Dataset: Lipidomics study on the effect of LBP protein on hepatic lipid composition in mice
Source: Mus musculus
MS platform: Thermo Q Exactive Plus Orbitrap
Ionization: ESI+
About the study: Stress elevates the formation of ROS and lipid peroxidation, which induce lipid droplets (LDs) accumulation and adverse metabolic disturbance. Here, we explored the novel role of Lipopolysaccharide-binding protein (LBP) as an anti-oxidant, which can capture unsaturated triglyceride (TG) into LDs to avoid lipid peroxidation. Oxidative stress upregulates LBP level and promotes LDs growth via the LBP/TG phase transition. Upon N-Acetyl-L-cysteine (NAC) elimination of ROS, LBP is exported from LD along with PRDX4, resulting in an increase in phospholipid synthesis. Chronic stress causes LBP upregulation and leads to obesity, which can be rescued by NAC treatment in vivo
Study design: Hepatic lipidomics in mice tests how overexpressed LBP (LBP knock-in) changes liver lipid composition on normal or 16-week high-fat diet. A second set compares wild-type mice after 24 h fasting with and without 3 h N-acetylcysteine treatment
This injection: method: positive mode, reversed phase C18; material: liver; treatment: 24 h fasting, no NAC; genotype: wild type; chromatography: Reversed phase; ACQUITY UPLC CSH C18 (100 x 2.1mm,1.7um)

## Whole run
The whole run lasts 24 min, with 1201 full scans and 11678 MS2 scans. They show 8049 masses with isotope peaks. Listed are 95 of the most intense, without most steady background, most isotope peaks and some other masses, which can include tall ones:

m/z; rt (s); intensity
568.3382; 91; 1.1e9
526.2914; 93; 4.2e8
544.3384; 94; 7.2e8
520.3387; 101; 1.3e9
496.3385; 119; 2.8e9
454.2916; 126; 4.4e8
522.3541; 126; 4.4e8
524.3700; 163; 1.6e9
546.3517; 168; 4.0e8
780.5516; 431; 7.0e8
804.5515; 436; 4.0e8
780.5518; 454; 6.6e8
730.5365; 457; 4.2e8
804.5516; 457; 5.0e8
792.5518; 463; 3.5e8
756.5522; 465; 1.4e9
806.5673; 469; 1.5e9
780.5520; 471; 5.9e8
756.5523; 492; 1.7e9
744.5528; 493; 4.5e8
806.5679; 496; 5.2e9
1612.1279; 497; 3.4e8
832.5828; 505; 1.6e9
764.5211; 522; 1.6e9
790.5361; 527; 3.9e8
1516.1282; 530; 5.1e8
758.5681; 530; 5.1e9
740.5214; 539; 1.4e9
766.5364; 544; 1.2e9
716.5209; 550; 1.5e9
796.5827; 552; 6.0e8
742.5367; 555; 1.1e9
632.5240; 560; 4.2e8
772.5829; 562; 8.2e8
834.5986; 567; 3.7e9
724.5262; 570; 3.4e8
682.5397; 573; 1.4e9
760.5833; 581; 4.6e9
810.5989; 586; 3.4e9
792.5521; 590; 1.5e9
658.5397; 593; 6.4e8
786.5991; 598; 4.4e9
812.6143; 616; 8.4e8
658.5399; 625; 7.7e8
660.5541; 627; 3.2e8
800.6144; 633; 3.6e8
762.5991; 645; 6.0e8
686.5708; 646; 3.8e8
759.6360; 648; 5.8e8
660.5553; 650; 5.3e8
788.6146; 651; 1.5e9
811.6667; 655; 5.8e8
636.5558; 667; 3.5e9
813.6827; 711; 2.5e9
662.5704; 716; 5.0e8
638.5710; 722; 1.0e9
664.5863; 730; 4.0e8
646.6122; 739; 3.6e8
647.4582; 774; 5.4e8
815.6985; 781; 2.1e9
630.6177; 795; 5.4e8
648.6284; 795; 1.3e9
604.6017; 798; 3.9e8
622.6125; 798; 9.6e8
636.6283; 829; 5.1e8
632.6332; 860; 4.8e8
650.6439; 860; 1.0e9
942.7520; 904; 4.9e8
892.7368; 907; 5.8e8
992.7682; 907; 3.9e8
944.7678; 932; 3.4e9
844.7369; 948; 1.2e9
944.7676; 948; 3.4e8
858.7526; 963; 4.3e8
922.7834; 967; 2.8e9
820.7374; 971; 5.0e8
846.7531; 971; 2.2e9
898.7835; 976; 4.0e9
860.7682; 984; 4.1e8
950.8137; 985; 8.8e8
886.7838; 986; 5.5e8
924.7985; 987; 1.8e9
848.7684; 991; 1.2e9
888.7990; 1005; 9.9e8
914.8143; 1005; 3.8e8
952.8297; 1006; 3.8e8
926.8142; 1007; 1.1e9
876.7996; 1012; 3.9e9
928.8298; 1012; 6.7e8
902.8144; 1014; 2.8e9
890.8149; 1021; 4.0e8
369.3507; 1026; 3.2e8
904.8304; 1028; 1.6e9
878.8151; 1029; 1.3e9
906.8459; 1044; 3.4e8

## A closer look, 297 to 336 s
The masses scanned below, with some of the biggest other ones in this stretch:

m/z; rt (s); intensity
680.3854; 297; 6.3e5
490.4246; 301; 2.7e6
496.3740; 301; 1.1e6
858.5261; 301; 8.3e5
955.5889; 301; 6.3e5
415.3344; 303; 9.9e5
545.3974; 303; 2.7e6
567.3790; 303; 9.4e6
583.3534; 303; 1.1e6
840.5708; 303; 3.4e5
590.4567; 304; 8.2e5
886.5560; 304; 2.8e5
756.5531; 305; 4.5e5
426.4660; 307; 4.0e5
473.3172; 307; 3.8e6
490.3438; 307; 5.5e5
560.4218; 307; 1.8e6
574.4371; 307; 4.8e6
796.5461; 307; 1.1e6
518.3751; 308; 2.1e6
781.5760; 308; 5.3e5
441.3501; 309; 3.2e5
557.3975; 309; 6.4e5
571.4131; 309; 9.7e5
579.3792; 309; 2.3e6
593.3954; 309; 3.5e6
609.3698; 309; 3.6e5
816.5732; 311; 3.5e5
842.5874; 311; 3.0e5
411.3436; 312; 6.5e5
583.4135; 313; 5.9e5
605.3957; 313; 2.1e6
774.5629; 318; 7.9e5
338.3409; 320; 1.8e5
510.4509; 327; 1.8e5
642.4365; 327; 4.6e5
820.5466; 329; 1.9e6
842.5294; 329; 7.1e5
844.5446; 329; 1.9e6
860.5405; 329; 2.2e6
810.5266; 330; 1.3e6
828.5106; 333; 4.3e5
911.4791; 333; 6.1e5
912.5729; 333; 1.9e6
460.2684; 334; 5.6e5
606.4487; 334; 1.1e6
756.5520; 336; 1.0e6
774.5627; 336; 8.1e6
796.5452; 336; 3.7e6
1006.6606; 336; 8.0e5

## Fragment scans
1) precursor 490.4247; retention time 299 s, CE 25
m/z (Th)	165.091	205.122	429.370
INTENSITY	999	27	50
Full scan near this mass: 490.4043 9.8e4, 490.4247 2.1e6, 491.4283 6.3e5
The ion is C31H56NO3+. Likely class: Prenol lipids.
Fragment ions: m/z 165.091 C10H13O2+

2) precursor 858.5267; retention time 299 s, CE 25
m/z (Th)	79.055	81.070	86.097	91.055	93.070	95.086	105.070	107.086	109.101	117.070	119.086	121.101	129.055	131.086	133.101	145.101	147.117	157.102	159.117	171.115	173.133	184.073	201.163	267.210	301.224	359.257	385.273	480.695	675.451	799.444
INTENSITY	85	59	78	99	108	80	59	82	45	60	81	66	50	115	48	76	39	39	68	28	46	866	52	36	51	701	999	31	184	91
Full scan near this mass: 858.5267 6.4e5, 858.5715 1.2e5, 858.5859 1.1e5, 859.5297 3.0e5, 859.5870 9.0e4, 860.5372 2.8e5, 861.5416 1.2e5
Ion C48H77NO10P+, likely [M+H]+ of C48H76NO10P; structure open. Likely class: Glycerophospholipids.
Fragment ions: m/z 79.055 C6H7+; m/z 81.070 C6H9+; m/z 86.097 C5H12N+; m/z 91.055 C7H7+; m/z 93.070 C7H9+; m/z 95.086 C7H11+; m/z 105.070 C8H9+; m/z 107.086 C8H11+; m/z 109.101 C8H13+; m/z 117.070 C9H9+; m/z 119.086 C9H11+; m/z 121.101 C9H13+; m/z 129.055 C6H9O3+; m/z 131.086 C10H11+; m/z 133.101 C10H13+; m/z 145.101 C11H13+; m/z 159.117 C12H15+; m/z 173.133 C13H17+; m/z 184.073 C5H15NO4P+; m/z 201.163 C15H21+; m/z 359.257 C23H35O3+

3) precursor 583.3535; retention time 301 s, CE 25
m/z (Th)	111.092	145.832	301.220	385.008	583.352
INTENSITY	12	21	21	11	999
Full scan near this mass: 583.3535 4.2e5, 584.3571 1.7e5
Ion C29H56KN2O5S+, likely [M+K]+ of C29H56N2O5S; structure open. Likely class: Fatty Acyls. This ion alone may not settle the call.
Fragment ions: m/z 111.092 C6H11N2+; m/z 301.220 C17H33O2S+; m/z 583.352 precursor

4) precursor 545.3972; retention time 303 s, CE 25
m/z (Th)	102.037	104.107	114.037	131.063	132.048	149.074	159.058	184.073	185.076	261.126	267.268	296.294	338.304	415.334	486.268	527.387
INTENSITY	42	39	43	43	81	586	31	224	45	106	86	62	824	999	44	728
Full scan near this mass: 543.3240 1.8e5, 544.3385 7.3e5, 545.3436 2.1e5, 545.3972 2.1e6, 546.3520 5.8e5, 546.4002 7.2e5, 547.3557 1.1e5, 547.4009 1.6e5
Appears at about the same time as scan 3, and together they fit one molecule, C29H56N2O5S, as [M+K]+ there and [M+H]+ here. So this ion is probably C29H57N2O5S+.
Fragment ions: m/z 102.037 C4H8NS+; m/z 114.037 C5H8NS+; m/z 131.063 C5H11N2S+; m/z 132.048 C5H10NOS+; m/z 149.074 C5H13N2OS+; m/z 261.126 C11H21N2O3S+; m/z 267.268 C18H35O+; m/z 527.387 C29H55N2O4S+ loss of H2O
Structure candidates for C29H56N2O5S [M+H]+, most likely first: 0.21 CCCCCCCCCCCCCCCCCC(=O)SCCNC(=O)CCNC(=O)C(O)C(C)(C)CO (in silico); 0.79 something else

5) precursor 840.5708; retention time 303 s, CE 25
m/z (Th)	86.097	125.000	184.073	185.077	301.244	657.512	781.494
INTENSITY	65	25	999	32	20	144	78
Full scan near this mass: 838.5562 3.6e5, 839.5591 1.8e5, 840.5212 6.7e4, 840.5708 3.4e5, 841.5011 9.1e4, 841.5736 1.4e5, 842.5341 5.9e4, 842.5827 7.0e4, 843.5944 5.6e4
Best ion formula, uncertain: C46H83NO10P+.
Fragment ions: m/z 86.097 C5H12N+; m/z 184.073 C5H15NO4P+; m/z 657.512 C41H69O6+
Structure candidates for C46H83NO10P [M+H]+, most likely first: 0.04 CCCCCC=CCC1OC1CCCCCCCC(=O)OC(COC(=O)CCCCCCCCCCc1oc(CCC)c(C)c1C)COP(=O)(O)OCC[N+](C)(C)C; 0.04 CCCCCC=CCC1OC1CCCCCCCC(=O)OC(COC(=O)CCCCCCCCc1oc(CCCCC)c(C)c1C)COP(=O)(O)OCC[N+](C)(C)C; 0.04 CCCCCC=CCC1OC1CCCCCCCC(=O)OCC(COP(=O)(O)OCC[N+](C)(C)C)OC(=O)CCCCCCCCCCc1oc(CCC)c(C)c1C; 0.03 CCCCCC1OC1CC=CCCCCCCCC(=O)OCC(COP(=O)(O)OCC[N+](C)(C)C)OC(=O)CCCCCCCCCCc1oc(CCC)c(C)c1C; 0.85 something else

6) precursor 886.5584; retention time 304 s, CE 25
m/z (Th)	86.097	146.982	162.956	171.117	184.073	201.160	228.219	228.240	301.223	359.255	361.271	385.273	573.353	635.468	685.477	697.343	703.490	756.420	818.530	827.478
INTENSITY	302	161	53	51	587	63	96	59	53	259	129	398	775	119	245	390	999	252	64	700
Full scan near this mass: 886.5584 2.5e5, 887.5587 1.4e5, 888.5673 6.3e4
Low-mass fragments fit 171.117 C13H15+, 86.097 C5H12N+. No confident formula. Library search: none.

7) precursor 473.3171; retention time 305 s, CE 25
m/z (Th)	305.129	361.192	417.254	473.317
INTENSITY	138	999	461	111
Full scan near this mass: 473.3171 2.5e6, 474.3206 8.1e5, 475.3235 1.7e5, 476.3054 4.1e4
Ion C29H46O3P+, likely [M+H]+ of C29H45O3P; structure open.
Fragment ions: m/z 305.129 C17H22O3P+; m/z 361.192 C21H30O3P+; m/z 417.254 C25H38O3P+ loss of C4H8; m/z 473.317 precursor

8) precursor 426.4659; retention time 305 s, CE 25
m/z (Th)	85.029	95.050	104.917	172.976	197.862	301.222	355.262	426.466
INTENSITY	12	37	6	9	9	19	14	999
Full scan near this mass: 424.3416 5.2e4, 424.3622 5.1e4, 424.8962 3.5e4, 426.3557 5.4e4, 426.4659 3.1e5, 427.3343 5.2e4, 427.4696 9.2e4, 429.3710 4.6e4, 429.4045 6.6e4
Low-mass fragments fit 95.050 C6H7O+, 85.029 C4H5O2+. No confident formula. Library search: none.

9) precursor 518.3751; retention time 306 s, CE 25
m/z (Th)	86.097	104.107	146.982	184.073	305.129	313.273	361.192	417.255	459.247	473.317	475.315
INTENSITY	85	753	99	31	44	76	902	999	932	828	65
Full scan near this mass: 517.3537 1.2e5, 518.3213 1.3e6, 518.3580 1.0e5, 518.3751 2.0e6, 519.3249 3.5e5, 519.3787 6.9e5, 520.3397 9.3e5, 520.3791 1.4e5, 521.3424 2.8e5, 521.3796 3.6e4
Low-mass fragments fit 104.107 C5H14NO+, 86.097 C5H12N+. Commonly read as 104.107 (choline), though other structures fit. No confident formula. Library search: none.

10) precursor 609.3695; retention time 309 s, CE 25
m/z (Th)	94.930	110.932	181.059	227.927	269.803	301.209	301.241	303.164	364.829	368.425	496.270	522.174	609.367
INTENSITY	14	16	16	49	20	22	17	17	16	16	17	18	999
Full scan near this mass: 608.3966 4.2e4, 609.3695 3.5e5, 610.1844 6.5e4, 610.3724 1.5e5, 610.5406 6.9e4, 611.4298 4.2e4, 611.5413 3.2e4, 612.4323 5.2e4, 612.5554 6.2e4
Best ion formula, uncertain: C31H58KN2O5S+. This ion alone may not settle the call.

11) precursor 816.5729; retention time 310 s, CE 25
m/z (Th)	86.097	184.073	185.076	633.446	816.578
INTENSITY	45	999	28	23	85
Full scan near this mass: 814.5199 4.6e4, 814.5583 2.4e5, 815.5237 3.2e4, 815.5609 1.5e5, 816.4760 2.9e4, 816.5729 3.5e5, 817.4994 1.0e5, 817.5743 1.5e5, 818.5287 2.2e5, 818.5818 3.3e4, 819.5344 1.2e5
Likely the lipid PC 36:3;O2 (C44H82NO10P, [M+H]+).
Fragment ions: m/z 86.097 C5H12N+; m/z 184.073 C5H15NO4P+; m/z 816.578 precursor

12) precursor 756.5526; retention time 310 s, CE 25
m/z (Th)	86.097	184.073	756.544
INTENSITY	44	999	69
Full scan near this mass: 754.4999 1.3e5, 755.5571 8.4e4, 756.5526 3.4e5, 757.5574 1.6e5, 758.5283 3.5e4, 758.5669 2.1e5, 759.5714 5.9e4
Level 3: PC 34:3 | C42H78NO8P | [M+H]+.
Fragment ions: m/z 86.097 C5H12N+; m/z 184.073 C5H15NO4P+

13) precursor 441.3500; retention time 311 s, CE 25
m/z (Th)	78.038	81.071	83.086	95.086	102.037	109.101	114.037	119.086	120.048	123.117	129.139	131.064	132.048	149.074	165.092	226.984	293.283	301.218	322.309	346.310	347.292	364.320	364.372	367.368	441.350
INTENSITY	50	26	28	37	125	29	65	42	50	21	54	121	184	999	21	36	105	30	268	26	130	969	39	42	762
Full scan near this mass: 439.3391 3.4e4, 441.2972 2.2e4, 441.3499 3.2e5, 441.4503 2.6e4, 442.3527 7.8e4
Best ion formula, uncertain: C25H49N2O2S+.
Fragment ions: m/z 78.038 C2H8NS+; m/z 102.037 C4H8NS+; m/z 114.037 C5H8NS+; m/z 119.086 C9H11+; m/z 120.048 C4H10NOS+; m/z 129.139 C7H17N2+; m/z 131.064 C5H11N2S+; m/z 132.048 C5H10NOS+; m/z 149.074 C5H13N2OS+; m/z 293.283 C20H37O+; m/z 364.320 C23H42NO2+ loss of C2H7NS; m/z 367.368 C23H47N2O+ loss of C2H2OS; m/z 441.350 precursor
Structure candidates for C25H48N2O2S [M+H]+, most likely first: 0.14 CCCCCCCCC=CCCCCCCCCCC(=O)NCCC(=O)NCCS (in silico); 0.86 something else

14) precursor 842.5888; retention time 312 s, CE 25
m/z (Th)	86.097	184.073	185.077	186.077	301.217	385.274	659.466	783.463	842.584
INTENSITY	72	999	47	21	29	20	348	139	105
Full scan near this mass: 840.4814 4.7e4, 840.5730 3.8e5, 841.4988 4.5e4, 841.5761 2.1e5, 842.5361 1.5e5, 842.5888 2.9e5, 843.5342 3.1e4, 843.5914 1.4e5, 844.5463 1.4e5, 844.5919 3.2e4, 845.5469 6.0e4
A weak lead: PC 38:4;O2, C46H84NO10P, [M+H]+.
Fragment ions: m/z 86.097 C5H12N+; m/z 184.073 C5H15NO4P+; m/z 659.466 C36H68O8P+; m/z 842.584 precursor

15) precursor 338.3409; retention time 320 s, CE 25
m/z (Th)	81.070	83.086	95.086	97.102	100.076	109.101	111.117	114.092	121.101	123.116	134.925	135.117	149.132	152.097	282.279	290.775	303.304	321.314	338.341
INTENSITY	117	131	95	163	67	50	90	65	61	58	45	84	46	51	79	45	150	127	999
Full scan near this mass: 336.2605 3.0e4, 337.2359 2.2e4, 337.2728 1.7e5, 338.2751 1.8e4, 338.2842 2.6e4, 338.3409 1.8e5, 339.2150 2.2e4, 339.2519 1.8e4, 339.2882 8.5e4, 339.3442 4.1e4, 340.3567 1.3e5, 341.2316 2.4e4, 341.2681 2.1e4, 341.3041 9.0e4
[M+H]+ of FA 22:1 amide, C22H43NO.
Fragment ions: m/z 81.070 C6H9+; m/z 83.086 C6H11+; m/z 95.086 C7H11+; m/z 97.102 C7H13+; m/z 100.076 C5H10NO+; m/z 109.101 C8H13+; m/z 111.117 C8H15+; m/z 114.092 C6H12NO+; m/z 121.101 C9H13+; m/z 123.116 C9H15+; m/z 135.117 C10H15+; m/z 149.132 C11H17+; m/z 282.279 C18H36NO+ loss of C4H8; m/z 338.341 precursor

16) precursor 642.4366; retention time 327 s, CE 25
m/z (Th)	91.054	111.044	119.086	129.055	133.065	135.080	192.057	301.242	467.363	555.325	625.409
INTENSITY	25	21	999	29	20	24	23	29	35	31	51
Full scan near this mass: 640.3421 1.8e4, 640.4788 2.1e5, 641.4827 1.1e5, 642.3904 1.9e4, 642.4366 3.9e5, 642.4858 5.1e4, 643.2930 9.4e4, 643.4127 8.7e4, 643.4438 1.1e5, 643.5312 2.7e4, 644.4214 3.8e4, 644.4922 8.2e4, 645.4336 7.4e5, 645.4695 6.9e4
Low-mass fragments fit 119.086 C9H11+. Tentative formulas, best first: C38H60NO7+, score 0.46. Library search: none.

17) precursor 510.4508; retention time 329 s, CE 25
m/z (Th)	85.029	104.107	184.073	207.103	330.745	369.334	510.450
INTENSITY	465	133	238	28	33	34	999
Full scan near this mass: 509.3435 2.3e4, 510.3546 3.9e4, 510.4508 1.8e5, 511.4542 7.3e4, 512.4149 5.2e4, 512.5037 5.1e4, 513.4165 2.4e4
Low-mass fragments fit 104.107 C5H14NO+, 85.029 C4H5O2+. Commonly read as 104.107 (choline), though other structures fit. No confident formula. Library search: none.

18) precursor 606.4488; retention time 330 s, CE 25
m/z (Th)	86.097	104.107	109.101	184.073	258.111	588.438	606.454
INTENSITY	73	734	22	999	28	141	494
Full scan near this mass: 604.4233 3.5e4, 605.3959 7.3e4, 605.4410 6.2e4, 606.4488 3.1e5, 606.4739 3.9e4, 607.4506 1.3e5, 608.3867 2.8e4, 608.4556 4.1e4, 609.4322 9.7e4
Fragments are those of a lysophosphatidylcholine. Mass fits LPC 24:1, C32H64NO7P, as [M+H]+.
Fragment ions: m/z 86.097 C5H12N+; m/z 104.107 C5H14NO+; m/z 184.073 C5H15NO4P+; m/z 588.438 C32H63NO6P+ loss of H2O; m/z 606.454 precursor

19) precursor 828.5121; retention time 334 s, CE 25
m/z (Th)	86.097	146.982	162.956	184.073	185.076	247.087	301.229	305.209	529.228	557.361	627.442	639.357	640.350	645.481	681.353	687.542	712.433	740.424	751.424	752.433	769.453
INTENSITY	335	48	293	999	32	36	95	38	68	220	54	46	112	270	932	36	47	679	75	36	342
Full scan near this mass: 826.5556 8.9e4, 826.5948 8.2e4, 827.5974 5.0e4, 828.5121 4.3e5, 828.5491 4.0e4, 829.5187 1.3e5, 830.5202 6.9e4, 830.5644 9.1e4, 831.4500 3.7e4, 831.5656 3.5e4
Likely the lipid PC 34:2;O2 (C42H80NO10P, [M+K]+). This ion alone may not settle the call.
Fragment ions: m/z 86.097 C5H12N+; m/z 162.956 C2H5KO4P+; m/z 712.433 C36H68KNO8P+

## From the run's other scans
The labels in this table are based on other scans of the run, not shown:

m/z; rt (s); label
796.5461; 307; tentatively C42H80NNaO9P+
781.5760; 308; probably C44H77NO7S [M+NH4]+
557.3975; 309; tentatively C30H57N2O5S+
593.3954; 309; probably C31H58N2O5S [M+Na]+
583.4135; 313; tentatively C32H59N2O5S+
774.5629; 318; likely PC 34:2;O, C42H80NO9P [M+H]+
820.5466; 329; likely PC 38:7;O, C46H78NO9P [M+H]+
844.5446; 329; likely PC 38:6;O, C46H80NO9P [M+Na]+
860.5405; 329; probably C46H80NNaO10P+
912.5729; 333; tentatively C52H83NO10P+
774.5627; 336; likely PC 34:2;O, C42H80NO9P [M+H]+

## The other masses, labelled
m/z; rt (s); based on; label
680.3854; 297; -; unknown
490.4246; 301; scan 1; C31H56NO3+
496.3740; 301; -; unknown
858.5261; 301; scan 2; probably C48H76NO10P [M+H]+
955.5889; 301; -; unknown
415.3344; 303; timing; probably an in-source fragment of the molecule that gives 545.3974 (C29H56N2O5S)
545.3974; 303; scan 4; probably C29H56N2O5S [M+H]+
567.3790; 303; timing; probably [M+Na]+ of the molecule that gives 545.3974 (C29H56N2O5S)
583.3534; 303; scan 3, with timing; probably [M+K]+ of the molecule that gives 545.3974 (C29H56N2O5S)
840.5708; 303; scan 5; tentatively C46H83NO10P+
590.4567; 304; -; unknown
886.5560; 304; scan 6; unknown
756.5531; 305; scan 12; PC 34:3, C42H78NO8P [M+H]+
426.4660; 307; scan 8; unknown
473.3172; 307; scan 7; probably C29H45O3P [M+H]+
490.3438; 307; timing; probably [M+NH4]+ of the molecule that gives 473.3172 (C29H45O3P)
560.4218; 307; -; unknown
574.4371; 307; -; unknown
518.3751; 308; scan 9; unknown
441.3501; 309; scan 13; tentatively C25H49N2O2S+
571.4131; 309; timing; probably [M+H]+ of the molecule that gives 593.3954 (C31H58N2O5S)
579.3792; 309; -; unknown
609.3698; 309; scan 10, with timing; probably [M+K]+ of the molecule that gives 593.3954 (C31H58N2O5S)
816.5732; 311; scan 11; likely PC 36:3;O2, C44H82NO10P [M+H]+
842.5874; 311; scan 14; tentatively PC 38:4;O2, C46H84NO10P [M+H]+
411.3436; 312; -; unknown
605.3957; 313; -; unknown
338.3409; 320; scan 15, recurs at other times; FA 22:1 amide, C22H43NO [M+H]+, usually a lab contaminant (perhaps background, or a peak's tail)
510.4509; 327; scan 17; unknown
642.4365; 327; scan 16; unknown
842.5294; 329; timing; probably [M+Na]+ of the molecule that gives 820.5466 (likely PC 38:7;O)
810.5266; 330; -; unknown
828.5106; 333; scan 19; likely PC 34:2;O2, C42H80NO10P [M+K]+
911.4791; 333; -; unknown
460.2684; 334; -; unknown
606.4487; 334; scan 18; LPC 24:1, C32H64NO7P [M+H]+
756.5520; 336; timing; probably [M+H-H2O]+ of the molecule that gives 774.5627 (likely PC 34:2;O)
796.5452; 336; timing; probably [M+Na]+ of the molecule that gives 774.5627 (likely PC 34:2;O)
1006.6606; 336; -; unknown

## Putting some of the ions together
- At 303 s, 4 masses probably come from one molecule, C29H56N2O5S: 545.3974 [M+H]+, 567.3790 [M+Na]+, 583.3534 [M+K]+ and 415.3344 fragment.
- At 307 s, 2 masses probably come from one molecule, C29H45O3P: 473.3172 [M+H]+ and 490.3438 [M+NH4]+.
- At 309 s, 3 masses probably come from one molecule, C31H58N2O5S: 593.3954 [M+Na]+, 571.4131 [M+H]+ and 609.3698 [M+K]+.
- At 329 s, 2 masses probably come from one molecule, likely PC 38:7;O (C46H78NO9P): 820.5466 [M+H]+ and 842.5294 [M+Na]+.
- At 336 s, 3 masses probably come from one molecule, likely PC 34:2;O (C42H80NO9P): 774.5627 [M+H]+, 796.5452 [M+Na]+ and 756.5520 [M+H-H2O]+.